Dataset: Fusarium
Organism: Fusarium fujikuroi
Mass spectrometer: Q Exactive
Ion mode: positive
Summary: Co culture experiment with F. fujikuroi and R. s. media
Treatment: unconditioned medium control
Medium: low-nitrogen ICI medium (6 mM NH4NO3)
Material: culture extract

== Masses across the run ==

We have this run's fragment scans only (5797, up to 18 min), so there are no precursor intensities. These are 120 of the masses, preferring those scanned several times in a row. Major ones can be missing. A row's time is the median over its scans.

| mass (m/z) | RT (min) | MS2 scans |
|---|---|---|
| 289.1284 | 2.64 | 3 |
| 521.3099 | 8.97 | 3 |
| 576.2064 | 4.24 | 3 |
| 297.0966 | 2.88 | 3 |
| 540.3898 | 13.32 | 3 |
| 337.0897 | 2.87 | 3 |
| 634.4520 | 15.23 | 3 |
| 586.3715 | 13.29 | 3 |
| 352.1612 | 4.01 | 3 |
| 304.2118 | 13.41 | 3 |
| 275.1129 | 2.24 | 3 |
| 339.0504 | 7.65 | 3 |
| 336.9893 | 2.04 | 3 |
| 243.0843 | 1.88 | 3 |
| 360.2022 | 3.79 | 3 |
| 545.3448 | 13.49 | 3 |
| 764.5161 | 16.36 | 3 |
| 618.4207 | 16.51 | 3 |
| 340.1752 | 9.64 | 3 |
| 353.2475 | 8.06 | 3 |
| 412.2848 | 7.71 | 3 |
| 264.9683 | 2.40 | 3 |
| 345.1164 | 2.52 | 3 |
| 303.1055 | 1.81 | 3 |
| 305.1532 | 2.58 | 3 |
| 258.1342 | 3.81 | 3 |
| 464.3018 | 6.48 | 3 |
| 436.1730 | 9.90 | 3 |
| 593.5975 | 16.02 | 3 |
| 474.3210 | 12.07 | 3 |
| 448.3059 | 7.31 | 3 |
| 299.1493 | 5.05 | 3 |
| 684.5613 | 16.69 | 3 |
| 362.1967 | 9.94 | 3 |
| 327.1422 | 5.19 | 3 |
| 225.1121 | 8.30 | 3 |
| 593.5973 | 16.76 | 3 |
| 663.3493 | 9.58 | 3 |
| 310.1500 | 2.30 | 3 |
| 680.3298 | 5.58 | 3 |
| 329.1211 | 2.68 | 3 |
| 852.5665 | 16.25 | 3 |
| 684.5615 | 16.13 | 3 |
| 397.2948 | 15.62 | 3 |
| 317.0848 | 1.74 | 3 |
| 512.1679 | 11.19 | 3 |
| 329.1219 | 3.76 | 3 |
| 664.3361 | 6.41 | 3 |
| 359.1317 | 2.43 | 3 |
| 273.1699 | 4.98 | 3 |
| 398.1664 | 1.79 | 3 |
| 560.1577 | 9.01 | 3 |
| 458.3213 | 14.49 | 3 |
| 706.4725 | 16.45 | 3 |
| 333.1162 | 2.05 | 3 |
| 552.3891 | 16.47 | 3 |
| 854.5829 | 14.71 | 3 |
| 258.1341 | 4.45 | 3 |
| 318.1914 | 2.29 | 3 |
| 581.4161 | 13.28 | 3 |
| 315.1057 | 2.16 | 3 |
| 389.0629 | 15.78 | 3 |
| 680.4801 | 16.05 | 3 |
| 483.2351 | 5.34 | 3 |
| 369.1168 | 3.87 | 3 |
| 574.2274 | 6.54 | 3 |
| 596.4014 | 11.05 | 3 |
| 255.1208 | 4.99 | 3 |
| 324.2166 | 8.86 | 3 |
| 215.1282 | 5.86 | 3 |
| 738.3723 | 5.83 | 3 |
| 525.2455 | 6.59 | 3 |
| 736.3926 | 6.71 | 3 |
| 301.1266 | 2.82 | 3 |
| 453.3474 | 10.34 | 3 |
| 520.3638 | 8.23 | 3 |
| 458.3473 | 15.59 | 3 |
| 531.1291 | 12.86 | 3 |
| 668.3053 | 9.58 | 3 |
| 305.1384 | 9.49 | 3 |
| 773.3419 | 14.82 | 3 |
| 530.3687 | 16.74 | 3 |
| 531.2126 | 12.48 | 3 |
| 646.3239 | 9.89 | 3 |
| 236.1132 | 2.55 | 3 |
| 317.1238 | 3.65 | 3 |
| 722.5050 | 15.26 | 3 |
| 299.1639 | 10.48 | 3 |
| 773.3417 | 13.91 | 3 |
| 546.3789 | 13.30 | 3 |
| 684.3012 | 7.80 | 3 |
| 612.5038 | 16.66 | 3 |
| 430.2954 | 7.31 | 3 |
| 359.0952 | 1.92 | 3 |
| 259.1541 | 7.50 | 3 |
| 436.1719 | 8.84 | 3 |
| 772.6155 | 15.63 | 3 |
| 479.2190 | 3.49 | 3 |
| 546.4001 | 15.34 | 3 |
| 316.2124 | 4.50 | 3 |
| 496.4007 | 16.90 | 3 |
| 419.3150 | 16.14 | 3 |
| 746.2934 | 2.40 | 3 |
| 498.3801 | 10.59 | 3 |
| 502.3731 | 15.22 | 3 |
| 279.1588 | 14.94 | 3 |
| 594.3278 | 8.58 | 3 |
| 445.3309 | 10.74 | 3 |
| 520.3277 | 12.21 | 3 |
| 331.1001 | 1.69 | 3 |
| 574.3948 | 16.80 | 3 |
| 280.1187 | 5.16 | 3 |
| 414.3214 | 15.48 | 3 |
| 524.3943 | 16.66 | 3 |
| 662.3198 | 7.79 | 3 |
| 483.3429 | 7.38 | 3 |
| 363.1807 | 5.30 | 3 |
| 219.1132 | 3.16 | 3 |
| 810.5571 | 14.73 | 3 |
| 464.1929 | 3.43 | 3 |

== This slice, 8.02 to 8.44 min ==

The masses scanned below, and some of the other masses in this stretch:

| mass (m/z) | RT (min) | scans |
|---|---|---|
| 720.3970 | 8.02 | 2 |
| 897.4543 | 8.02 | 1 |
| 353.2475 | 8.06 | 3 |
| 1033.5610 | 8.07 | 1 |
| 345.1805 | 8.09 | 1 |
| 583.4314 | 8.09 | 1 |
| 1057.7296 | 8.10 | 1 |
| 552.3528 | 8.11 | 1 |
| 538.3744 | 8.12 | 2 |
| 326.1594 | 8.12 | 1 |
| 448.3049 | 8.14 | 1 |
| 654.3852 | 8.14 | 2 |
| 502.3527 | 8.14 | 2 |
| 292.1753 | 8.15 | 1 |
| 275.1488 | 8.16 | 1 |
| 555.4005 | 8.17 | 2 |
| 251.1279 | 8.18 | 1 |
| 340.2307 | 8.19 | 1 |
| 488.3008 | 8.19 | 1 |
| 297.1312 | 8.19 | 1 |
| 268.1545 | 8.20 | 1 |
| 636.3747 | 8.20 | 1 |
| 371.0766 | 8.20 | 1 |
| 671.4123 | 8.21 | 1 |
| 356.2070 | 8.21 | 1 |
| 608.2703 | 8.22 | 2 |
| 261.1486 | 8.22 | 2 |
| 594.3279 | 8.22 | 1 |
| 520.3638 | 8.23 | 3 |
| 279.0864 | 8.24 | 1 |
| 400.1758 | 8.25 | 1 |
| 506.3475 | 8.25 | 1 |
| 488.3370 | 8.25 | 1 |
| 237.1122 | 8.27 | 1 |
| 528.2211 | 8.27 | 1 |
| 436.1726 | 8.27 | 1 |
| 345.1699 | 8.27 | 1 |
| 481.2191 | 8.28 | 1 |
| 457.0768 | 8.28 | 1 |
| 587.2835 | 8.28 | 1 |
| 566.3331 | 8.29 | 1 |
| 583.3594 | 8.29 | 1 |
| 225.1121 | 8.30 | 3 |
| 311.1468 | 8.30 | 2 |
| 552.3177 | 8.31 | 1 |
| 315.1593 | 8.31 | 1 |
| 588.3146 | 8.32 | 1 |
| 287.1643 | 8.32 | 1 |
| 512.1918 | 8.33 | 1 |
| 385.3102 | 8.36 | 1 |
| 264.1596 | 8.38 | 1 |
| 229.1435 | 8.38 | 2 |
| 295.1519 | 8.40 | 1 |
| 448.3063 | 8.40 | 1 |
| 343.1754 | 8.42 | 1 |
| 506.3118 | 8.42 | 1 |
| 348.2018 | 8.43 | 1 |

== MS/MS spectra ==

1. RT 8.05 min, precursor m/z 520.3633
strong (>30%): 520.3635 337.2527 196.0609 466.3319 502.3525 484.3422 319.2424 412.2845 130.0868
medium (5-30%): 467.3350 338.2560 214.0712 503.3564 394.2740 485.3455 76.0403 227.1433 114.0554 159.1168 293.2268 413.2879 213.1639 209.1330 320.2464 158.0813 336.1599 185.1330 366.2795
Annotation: Best ion formula, uncertain: C30H50NO6+. Another ion of the same compound would help confirm this. Confidence 0.83.
Annotated peaks: 520.3635 C30H50NO6+ (precursor) | 502.3525 C30H48NO5+ | 484.3422 C30H46NO4+ | 466.3319 C30H44NO3+ | 412.2845 C23H40O6+• | 394.2740 C23H38O5+• | 366.2795 C22H38O4+• | 336.1599 C18H24O6+• | 227.1433 C16H19O+ | 214.0712 C9H12NO5+ | 213.1639 C16H21+ | 209.1330 C16H17+ | 196.0609 C9H10NO4+ | 185.1330 C14H17+ | 159.1168 C12H15+ | 158.0813 C7H12NO3+ | 130.0868 C6H12NO2+ | 114.0554 C5H8NO2+ | 76.0403 C2H6NO2+

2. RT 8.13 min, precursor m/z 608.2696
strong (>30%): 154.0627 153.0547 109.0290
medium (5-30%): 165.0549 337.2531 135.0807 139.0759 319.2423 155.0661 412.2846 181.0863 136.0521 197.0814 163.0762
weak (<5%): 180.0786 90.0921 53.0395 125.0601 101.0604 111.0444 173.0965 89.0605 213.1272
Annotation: Tentative formulas, best first: C30H42NO12+, score 0.36. Fragments with one fitting formula: 109.0290 C6H5O2+.

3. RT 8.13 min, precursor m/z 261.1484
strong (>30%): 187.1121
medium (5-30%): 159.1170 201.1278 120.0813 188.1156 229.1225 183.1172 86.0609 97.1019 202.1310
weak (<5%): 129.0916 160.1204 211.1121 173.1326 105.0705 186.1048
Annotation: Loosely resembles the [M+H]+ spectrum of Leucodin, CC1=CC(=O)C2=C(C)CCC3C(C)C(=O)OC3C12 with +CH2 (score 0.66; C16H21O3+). Tentative formulas, best first: C16H21O3+, score 0.88. Under C16H21O3+: assigned product ions: 229.1225 C15H17O2+, 201.1278 C14H17O+, 187.1121 C13H15O+, 183.1172 C14H15+, 159.1170 C12H15+, 129.0916 C7H13O2+, 97.1019 C7H13+. Precursor loses CH4O to 229.1225, C2H4O2 to 201.1278.

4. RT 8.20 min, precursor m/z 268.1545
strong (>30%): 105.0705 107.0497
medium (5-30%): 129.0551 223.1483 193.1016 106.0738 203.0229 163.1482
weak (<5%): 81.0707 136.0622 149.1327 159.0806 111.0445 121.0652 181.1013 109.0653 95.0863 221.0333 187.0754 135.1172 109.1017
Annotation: Likely formula C14H18O4 ([M+NH4]+, ion C14H22NO4+). Confidence 0.99.
Annotated peaks: 163.1482 C12H19+ | 129.0551 C6H9O3+ | 107.0497 C7H7O+ | 105.0705 C8H9+ | 81.0707 C6H9+

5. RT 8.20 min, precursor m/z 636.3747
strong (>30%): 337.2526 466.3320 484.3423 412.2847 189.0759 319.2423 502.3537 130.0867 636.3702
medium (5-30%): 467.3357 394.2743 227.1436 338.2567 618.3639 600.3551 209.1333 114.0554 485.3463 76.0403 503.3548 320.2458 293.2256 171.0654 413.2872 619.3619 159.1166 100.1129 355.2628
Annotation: Best ion formula, uncertain: C34H54NO10+. Another ion of the same compound would help confirm this. Confidence 0.67.
Annotated peaks: 636.3702 C34H54NO10+ (precursor) | 618.3639 C34H52NO9+ | 600.3551 C34H50NO8+ | 502.3537 C30H48NO5+ | 484.3423 C30H46NO4+ | 466.3320 C30H44NO3+ | 412.2847 C26H38NO3+ | 394.2743 C26H36NO2+ | 355.2628 C24H35O2+ | 337.2526 C24H33O+ | 319.2423 C24H31+ | 293.2256 C22H29+ | 227.1436 C16H19O+ | 209.1333 C16H17+ | 189.0759 C8H13O5+ | 171.0654 C8H11O4+ | 159.1166 C12H15+ | 130.0867 C6H12NO2+ | 114.0554 C5H8NO2+ | 100.1129 C6H14N+ | 76.0403 C2H6NO2+

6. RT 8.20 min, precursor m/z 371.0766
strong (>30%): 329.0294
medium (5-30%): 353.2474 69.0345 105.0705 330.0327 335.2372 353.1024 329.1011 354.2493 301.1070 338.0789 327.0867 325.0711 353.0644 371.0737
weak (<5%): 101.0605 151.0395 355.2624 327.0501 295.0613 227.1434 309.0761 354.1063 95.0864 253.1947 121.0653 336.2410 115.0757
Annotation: Best ion formula, uncertain: C19H15O8+. Another ion of the same compound would help confirm this. Confidence 0.77.
Annotated peaks: 371.0737 C19H15O8+ (precursor) | 329.0294 C16H9O8+ | 327.0867 C18H15O6+ | 327.0501 C17H11O7+ | 325.0711 C18H13O6+ | 151.0395 C8H7O3+ | 105.0705 C8H9+ | 69.0345 C4H5O+

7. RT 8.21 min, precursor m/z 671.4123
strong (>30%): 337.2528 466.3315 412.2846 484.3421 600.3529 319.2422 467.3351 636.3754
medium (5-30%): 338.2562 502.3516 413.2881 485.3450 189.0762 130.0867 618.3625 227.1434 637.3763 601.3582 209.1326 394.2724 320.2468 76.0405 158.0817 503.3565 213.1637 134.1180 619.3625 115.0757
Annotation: Best ion formula, uncertain: C34H59N2O11+. Another ion of the same compound would help confirm this. Confidence 0.66.
Annotated peaks: 636.3754 C34H54NO10+ | 619.3625 C33H51N2O9+ | 618.3625 C34H52NO9+ | 600.3529 C34H50NO8+ | 484.3421 C27H48O7+• | 466.3315 C27H46O6+• | 412.2846 C23H40O6+• | 394.2724 C23H38O5+• | 337.2528 C24H33O+ | 319.2422 C24H31+ | 227.1434 C16H19O+ | 213.1637 C16H21+ | 209.1326 C16H17+ | 189.0762 C8H13O5+ | 158.0817 C7H12NO3+ | 134.1180 C6H16NO2+ | 130.0867 C6H12NO2+ | 115.0757 C6H11O2+ | 76.0405 C2H6NO2+

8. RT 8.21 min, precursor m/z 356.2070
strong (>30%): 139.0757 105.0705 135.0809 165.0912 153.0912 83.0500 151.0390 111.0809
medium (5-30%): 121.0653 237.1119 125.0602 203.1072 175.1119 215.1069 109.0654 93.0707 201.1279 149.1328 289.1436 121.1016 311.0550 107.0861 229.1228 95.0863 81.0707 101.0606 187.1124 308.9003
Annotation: Likely formula C18H26O6 ([M+NH4]+, ion C18H30NO6+). Confidence 0.95.
Annotated peaks: 289.1436 C17H21O4+ | 237.1119 C13H17O4+ | 229.1228 C15H17O2+ | 187.1124 C13H15O+ | 175.1119 C12H15O+ | 165.0912 C10H13O2+ | 153.0912 C9H13O2+ | 151.0390 C8H7O3+ | 149.1328 C11H17+ | 139.0757 C8H11O2+ | 135.0809 C9H11O+ | 125.0602 C7H9O2+ | 121.1016 C9H13+ | 121.0653 C8H9O+ | 111.0809 C7H11O+ | 109.0654 C7H9O+ | 107.0861 C8H11+ | 105.0705 C8H9+ | 101.0606 C5H9O2+ | 95.0863 C7H11+ | 93.0707 C7H9+ | 83.0500 C5H7O+ | 81.0707 C6H9+

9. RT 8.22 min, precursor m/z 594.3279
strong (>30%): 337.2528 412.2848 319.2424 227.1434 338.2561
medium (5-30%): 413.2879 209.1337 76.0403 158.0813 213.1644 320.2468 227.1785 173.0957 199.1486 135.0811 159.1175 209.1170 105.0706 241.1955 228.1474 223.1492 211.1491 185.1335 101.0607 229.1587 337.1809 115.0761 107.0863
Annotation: Fragments with one fitting formula: 159.1175 C12H15+, 135.0811 C9H11O+, 115.0761 C6H11O2+, 107.0863 C8H11+, 105.0706 C8H9+, 101.0607 C5H9O2+, 76.0403 C2H6NO2+.

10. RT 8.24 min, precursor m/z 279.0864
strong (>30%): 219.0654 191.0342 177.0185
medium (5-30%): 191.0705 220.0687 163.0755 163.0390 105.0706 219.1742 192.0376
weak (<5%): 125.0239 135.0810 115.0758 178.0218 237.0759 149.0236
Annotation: Likely formula C14H14O6 ([M+H]+, ion C14H15O6+). Confidence 0.99.
Annotated peaks: 219.0654 C12H11O4+ | 191.0705 C11H11O3+ | 191.0342 C10H7O4+ | 177.0185 C9H5O4+ | 163.0755 C10H11O2+ | 163.0390 C9H7O3+ | 135.0810 C9H11O+ | 125.0239 C6H5O3+ | 115.0758 C6H11O2+ | 105.0706 C8H9+

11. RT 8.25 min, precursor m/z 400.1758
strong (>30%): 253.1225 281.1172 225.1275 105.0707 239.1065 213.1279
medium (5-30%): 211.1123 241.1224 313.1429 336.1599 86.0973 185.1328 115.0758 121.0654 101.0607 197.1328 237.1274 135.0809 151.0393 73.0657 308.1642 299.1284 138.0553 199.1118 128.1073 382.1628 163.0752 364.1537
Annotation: Likely formula C22H25NO6 ([M+H]+, ion C22H26NO6+). Confidence 0.83.
Annotated peaks: 364.1537 C22H22NO4+ | 336.1599 C21H22NO3+ | 313.1429 C19H21O4+ | 308.1642 C20H22NO2+ | 299.1284 C18H19O4+ | 281.1172 C18H17O3+ | 253.1225 C17H17O2+ | 241.1224 C16H17O2+ | 239.1065 C16H15O2+ | 237.1274 C17H17O+ | 225.1275 C16H17O+ | 213.1279 C15H17O+ | 211.1123 C15H15O+ | 199.1118 C14H15O+ | 197.1328 C15H17+ | 185.1328 C14H17+ | 163.0752 C10H11O2+ | 151.0393 C8H7O3+ | 138.0553 C7H8NO2+ | 135.0809 C9H11O+ | 128.1073 C7H14NO+ | 121.0654 C8H9O+ | 115.0758 C6H11O2+ | 105.0707 C8H9+ | 101.0607 C5H9O2+ | 86.0973 C5H12N+ | 73.0657 C4H9O+

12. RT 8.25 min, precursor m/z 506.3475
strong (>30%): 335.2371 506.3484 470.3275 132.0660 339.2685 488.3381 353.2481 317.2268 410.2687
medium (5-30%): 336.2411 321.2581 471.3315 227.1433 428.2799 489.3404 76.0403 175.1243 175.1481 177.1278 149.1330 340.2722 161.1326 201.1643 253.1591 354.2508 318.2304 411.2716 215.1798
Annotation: Likely formula C29H47NO6 ([M+H]+, ion C29H48NO6+). Confidence 0.92. Class: Steroids and steroid derivatives.
Annotated peaks: 506.3484 C29H48NO6+ (precursor) | 488.3381 C29H46NO5+ | 470.3275 C29H44NO4+ | 428.2799 C26H38NO4+ | 410.2687 C26H36NO3+ | 339.2685 C24H35O+ | 253.1591 C18H21O+ | 227.1433 C16H19O+ | 215.1798 C16H23+ | 201.1643 C15H21+ | 177.1278 C12H17O+ | 175.1481 C13H19+ | 161.1326 C12H17+ | 149.1330 C11H17+ | 132.0660 C5H10NO3+ | 76.0403 C2H6NO2+

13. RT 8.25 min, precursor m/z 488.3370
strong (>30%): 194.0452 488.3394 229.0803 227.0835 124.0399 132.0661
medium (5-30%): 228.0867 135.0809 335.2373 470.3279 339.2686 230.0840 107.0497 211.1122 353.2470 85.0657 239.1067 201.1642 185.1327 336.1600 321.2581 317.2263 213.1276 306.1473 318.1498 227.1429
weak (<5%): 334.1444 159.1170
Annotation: The ion is C29H46NO5+. Another ion of the same compound would help confirm this. Confidence 0.94.
Annotated peaks: 488.3394 C29H46NO5+ (precursor) | 470.3279 C29H44NO4+ | 353.2470 C24H33O2+ | 339.2686 C24H35O+ | 321.2581 C24H33+ | 239.1067 C16H15O2+ | 227.1429 C16H19O+ | 213.1276 C15H17O+ | 211.1122 C15H15O+ | 201.1642 C15H21+ | 194.0452 C9H8NO4+ | 185.1327 C14H17+ | 159.1170 C12H15+ | 135.0809 C9H11O+ | 132.0661 C5H10NO3+ | 124.0399 C6H6NO2+ | 107.0497 C7H7O+ | 85.0657 C5H9O+

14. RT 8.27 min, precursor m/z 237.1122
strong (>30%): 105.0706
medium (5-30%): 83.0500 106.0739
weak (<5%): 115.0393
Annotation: Likely formula C13H16O4 ([M+H]+, ion C13H17O4+). Confidence 0.98.
Annotated peaks: 105.0706 C8H9+ | 83.0500 C5H7O+

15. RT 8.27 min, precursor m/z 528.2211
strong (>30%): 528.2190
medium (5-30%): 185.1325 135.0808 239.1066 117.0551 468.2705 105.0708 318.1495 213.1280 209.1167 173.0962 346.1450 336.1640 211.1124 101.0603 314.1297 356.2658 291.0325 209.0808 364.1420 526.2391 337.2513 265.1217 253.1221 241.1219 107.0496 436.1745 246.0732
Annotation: Best ion formula, uncertain: C26H35NNaO9+. Another ion of the same compound would help confirm this. Confidence 0.51.
Annotated peaks: 528.2190 C26H35NNaO9+ (precursor) | 364.1420 C18H22NO7+ | 336.1640 C12H27NNaO8+ | 246.0732 C11H13NNaO4+ | 239.1066 C16H15O2+ | 213.1280 C15H17O+ | 211.1124 C15H15O+ | 209.0808 C11H13O4+ | 185.1325 C14H17+ | 173.0962 C12H13O+ | 135.0808 C9H11O+ | 117.0551 C5H9O3+ | 107.0496 C7H7O+ | 105.0708 C8H9+ | 101.0603 C5H9O2+

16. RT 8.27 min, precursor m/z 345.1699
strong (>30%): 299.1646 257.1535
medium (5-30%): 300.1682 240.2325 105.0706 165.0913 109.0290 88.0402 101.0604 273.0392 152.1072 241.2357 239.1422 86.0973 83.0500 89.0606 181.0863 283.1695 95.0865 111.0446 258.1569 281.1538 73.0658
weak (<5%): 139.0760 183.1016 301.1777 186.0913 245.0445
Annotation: Likely formula C20H24O5 ([M+H]+, ion C20H25O5+). Confidence 0.91.
Annotated peaks: 299.1646 C19H23O3+ | 283.1695 C19H23O2+ | 281.1538 C19H21O2+ | 257.1535 C17H21O2+ | 245.0445 C13H9O5+ | 183.1016 C10H15O3+ | 181.0863 C10H13O3+ | 165.0913 C10H13O2+ | 139.0760 C8H11O2+ | 111.0446 C6H7O2+ | 109.0290 C6H5O2+ | 105.0706 C8H9+ | 101.0604 C5H9O2+ | 95.0865 C7H11+ | 83.0500 C5H7O+ | 73.0658 C4H9O+

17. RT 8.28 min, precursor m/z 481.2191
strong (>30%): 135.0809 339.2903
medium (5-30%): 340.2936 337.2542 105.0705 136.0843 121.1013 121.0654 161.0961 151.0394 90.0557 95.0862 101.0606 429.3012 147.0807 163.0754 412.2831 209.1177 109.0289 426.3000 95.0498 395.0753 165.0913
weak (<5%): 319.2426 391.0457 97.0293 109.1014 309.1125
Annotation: Fragments with one fitting formula: 121.1013 C9H13+, 121.0654 C8H9O+, 105.0705 C8H9+, 101.0606 C5H9O2+, 95.0862 C7H11+, 95.0498 C6H7O+, 90.0557 C3H8NO2+.

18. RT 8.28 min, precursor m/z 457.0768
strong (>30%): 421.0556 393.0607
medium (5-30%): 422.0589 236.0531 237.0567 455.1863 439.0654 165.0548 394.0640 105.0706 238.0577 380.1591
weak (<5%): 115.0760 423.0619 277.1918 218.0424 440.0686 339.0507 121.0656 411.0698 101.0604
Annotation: Best ion formula, uncertain: C22H17O11+. Confidence 0.63.
Annotated peaks: 439.0654 C22H15O10+ | 421.0556 C22H13O9+ | 393.0607 C21H13O8+ | 339.0507 C18H11O7+ | 237.0567 C15H9O3+ | 165.0548 C9H9O3+ | 105.0706 C8H9+

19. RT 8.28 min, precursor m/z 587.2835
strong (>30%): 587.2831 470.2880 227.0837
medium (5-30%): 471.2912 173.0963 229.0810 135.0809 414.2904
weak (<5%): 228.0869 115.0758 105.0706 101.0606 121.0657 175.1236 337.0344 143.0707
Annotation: Best ion formula, uncertain: C30H44NaO10+. Confidence 0.54.
Annotated peaks: 587.2831 C30H44NaO10+ (precursor) | 470.2880 C25H42O8+• | 173.0963 C12H13O+ | 135.0809 C9H11O+ | 121.0657 C8H9O+ | 115.0758 C6H11O2+ | 105.0706 C8H9+ | 101.0606 C5H9O2+

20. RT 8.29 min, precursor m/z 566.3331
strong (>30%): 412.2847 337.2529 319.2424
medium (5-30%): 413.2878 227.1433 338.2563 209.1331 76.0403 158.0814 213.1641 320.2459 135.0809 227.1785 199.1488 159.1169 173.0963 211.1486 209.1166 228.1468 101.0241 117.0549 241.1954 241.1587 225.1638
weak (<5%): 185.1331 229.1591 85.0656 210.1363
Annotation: Likely CC(CCC(=O)NCC(=O)O)C1CCC2C3C(O)CC4CC(OC(=O)CCC(=O)O)CCC4(C)C3CC(O)C12C (C30H47NO9, [M+H]+). Confidence 0.71. Class: Steroids and steroid derivatives.
Candidates for C30H47NO9 [M+H]+, with the chance of each: CC(CCC(=O)NCC(=O)O)C1CCC2C3C(O)CC4CC(OC(=O)CCC(=O)O)CCC4(C)C3CC(O)C12C, p=0.71 | something else, p=0.29
Annotated peaks: 412.2847 C26H38NO3+ | 337.2529 C24H33O+ | 241.1954 C18H25+ | 241.1587 C17H21O+ | 229.1591 C16H21O+ | 227.1433 C16H19O+ | 225.1638 C17H21+ | 213.1641 C16H21+ | 211.1486 C16H19+ | 209.1331 C16H17+ | 199.1488 C15H19+ | 185.1331 C14H17+ | 173.0963 C12H13O+ | 159.1169 C12H15+ | 158.0814 C7H12NO3+ | 135.0809 C9H11O+ | 117.0549 C5H9O3+ | 101.0241 C4H5O3+ | 85.0656 C5H9O+ | 76.0403 C2H6NO2+

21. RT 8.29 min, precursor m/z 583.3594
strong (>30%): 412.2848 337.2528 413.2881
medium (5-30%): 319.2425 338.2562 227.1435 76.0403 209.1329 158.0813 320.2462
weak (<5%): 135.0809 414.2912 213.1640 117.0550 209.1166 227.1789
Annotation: Elutes with scan 20, and the two masses fit one molecule, C30H47NO9, as [M+H]+ there and [M+NH4]+ here. Tentatively CC(CCC(=O)NCC(=O)O)C1CCC2C3C(O)CC4CC(OC(=O)CCC(=O)O)CCC4(C)C3CC(O)C12C (C30H47NO9, [M+NH4]+). Confidence 0.57.
Candidates for C30H47NO9 [M+NH4]+, with the chance of each: CC(CCC(=O)NCC(=O)O)C1CCC2C3C(O)CC4CC(OC(=O)CCC(=O)O)CCC4(C)C3CC(O)C12C, p=0.57 | CC(CCC(=O)NCC(=O)O)C1CCC2C3C(O)CC4CC(O)CCC4(C)C3CC(OC(=O)CCC(=O)O)C12C (in silico), p=0.03 | something else, p=0.40
Annotated peaks: 412.2848 C23H40O6+• | 319.2425 C24H31+ | 227.1435 C16H19O+ | 209.1329 C16H17+ | 158.0813 C7H12NO3+ | 135.0809 C9H11O+ | 76.0403 C2H6NO2+

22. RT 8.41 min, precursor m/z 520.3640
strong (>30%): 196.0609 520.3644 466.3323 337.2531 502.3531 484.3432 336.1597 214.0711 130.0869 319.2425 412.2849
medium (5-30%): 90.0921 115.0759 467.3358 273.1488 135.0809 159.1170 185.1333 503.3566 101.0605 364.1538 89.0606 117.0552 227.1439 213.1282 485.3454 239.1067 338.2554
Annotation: Best ion formula, uncertain: C30H50NO6+. This scan alone may not settle the call. Confidence 0.68.
Annotated peaks: 520.3644 C30H50NO6+ (precursor) | 502.3531 C30H48NO5+ | 484.3432 C30H46NO4+ | 466.3323 C30H44NO3+ | 412.2849 C23H40O6+• | 336.1597 C18H24O6+• | 273.1488 C17H21O3+ | 239.1067 C16H15O2+ | 227.1439 C16H19O+ | 214.0711 C9H12NO5+ | 213.1282 C15H17O+ | 196.0609 C9H10NO4+ | 185.1333 C14H17+ | 159.1170 C12H15+ | 135.0809 C9H11O+ | 130.0869 C6H12NO2+ | 117.0552 C5H9O3+ | 115.0759 C6H11O2+ | 101.0605 C5H9O2+ | 90.0921 C4H12NO+

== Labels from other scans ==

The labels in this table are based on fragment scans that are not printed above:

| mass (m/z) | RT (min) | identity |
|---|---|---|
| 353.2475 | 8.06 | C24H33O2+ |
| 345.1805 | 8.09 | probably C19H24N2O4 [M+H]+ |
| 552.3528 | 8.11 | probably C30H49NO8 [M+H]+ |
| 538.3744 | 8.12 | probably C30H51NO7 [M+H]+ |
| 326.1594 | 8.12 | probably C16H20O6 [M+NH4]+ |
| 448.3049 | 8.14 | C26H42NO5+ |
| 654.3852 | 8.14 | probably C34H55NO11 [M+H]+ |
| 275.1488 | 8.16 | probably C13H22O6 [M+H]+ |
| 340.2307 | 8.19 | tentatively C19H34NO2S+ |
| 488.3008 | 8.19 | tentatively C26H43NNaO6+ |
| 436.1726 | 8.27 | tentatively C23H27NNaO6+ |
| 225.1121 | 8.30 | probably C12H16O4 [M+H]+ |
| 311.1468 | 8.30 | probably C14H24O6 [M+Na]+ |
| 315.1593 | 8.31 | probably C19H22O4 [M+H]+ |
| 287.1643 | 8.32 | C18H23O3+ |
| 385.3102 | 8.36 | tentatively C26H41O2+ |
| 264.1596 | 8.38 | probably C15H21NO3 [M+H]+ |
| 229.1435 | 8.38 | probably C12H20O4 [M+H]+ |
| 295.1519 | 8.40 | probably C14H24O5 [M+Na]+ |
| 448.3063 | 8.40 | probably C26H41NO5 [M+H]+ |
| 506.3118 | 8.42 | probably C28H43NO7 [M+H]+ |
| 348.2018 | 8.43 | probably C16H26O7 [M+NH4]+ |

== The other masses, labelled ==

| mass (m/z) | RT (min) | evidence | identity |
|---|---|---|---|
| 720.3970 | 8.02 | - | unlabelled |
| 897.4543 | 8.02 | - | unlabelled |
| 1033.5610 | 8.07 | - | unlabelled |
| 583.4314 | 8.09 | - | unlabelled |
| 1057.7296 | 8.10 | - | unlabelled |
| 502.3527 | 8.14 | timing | probably [M+H-2H2O]+ of the molecule that gives 538.3744 (C30H51NO7) |
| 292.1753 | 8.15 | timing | probably [M+NH4]+ of the molecule that gives 275.1488 (C13H22O6) |
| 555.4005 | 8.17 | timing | probably [M+NH4]+ of the molecule that gives 538.3744 (C30H51NO7) |
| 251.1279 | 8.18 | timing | probably [M+H]+ of the molecule that gives 268.1545 (C14H18O4) |
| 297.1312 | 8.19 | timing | probably [M+Na]+ of the molecule that gives 275.1488 (C13H22O6) |
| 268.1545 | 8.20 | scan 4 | probably C14H18O4 [M+NH4]+ |
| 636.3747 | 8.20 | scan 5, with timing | probably [M+H-H2O]+ of the molecule that gives 654.3852 (C34H55NO11) |
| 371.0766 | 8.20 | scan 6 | tentatively C19H15O8+ |
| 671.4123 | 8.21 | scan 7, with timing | probably [M+NH4]+ of the molecule that gives 654.3852 (C34H55NO11) |
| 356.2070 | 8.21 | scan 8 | probably C18H26O6 [M+NH4]+ |
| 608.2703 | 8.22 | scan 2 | unlabelled |
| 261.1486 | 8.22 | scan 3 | unlabelled |
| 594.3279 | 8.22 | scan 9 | unlabelled |
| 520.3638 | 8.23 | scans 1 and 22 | tentatively C30H50NO6+ |
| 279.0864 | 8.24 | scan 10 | probably C14H14O6 [M+H]+ |
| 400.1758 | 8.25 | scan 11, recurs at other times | probably C22H25NO6 [M+H]+ (perhaps background, or a peak's tail) |
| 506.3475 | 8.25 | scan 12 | probably C29H47NO6 [M+H]+ |
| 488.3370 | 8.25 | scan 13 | probably C29H46NO5+ |
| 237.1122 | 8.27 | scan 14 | probably C13H16O4 [M+H]+ |
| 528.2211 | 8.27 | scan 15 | tentatively C26H35NNaO9+ |
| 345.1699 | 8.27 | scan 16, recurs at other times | probably C20H24O5 [M+H]+ (perhaps background, or a peak's tail) |
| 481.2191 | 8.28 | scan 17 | unlabelled |
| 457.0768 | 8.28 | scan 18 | tentatively C22H17O11+ |
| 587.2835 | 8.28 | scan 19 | tentatively C30H44NaO10+ |
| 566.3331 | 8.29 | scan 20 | likely CC(CCC(=O)NCC(=O)O)C1CCC2C3C(O)CC4CC(OC(=O)CCC(=O)O)CCC4(C)C3CC(O)C12C, C30H47NO9 [M+H]+ |
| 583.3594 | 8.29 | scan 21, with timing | probably [M+NH4]+ of the molecule that gives 566.3331 (C30H47NO9) |
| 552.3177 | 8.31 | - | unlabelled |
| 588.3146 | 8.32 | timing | probably [M+Na]+ of the molecule that gives 566.3331 (C30H47NO9) |
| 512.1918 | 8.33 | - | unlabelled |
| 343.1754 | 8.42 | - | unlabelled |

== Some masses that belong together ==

- At 8.12 min, 3 masses probably come from one molecule, C30H51NO7: 538.3744 [M+H]+, 555.4005 [M+NH4]+ and 502.3527 [M+H-2H2O]+.
- At 8.14 min, 3 masses probably come from one molecule, C34H55NO11: 654.3852 [M+H]+, 671.4123 [M+NH4]+ and 636.3747 [M+H-H2O]+.
- At 8.16 min, 3 masses probably come from one molecule, C13H22O6: 275.1488 [M+H]+, 297.1312 [M+Na]+ and 292.1753 [M+NH4]+.
- At 8.20 min, 2 masses probably come from one molecule, C14H18O4: 268.1545 [M+NH4]+ and 251.1279 [M+H]+.
- At 8.29 min, 3 masses probably come from one molecule, likely CC(CCC(=O)NCC(=O)O)C1CCC2C3C(O)CC4CC(OC(=O)CCC(=O)O)CCC4(C)C3CC(O)C12C (C30H47NO9): 566.3331 [M+H]+, 588.3146 [M+Na]+ and 583.3594 [M+NH4]+.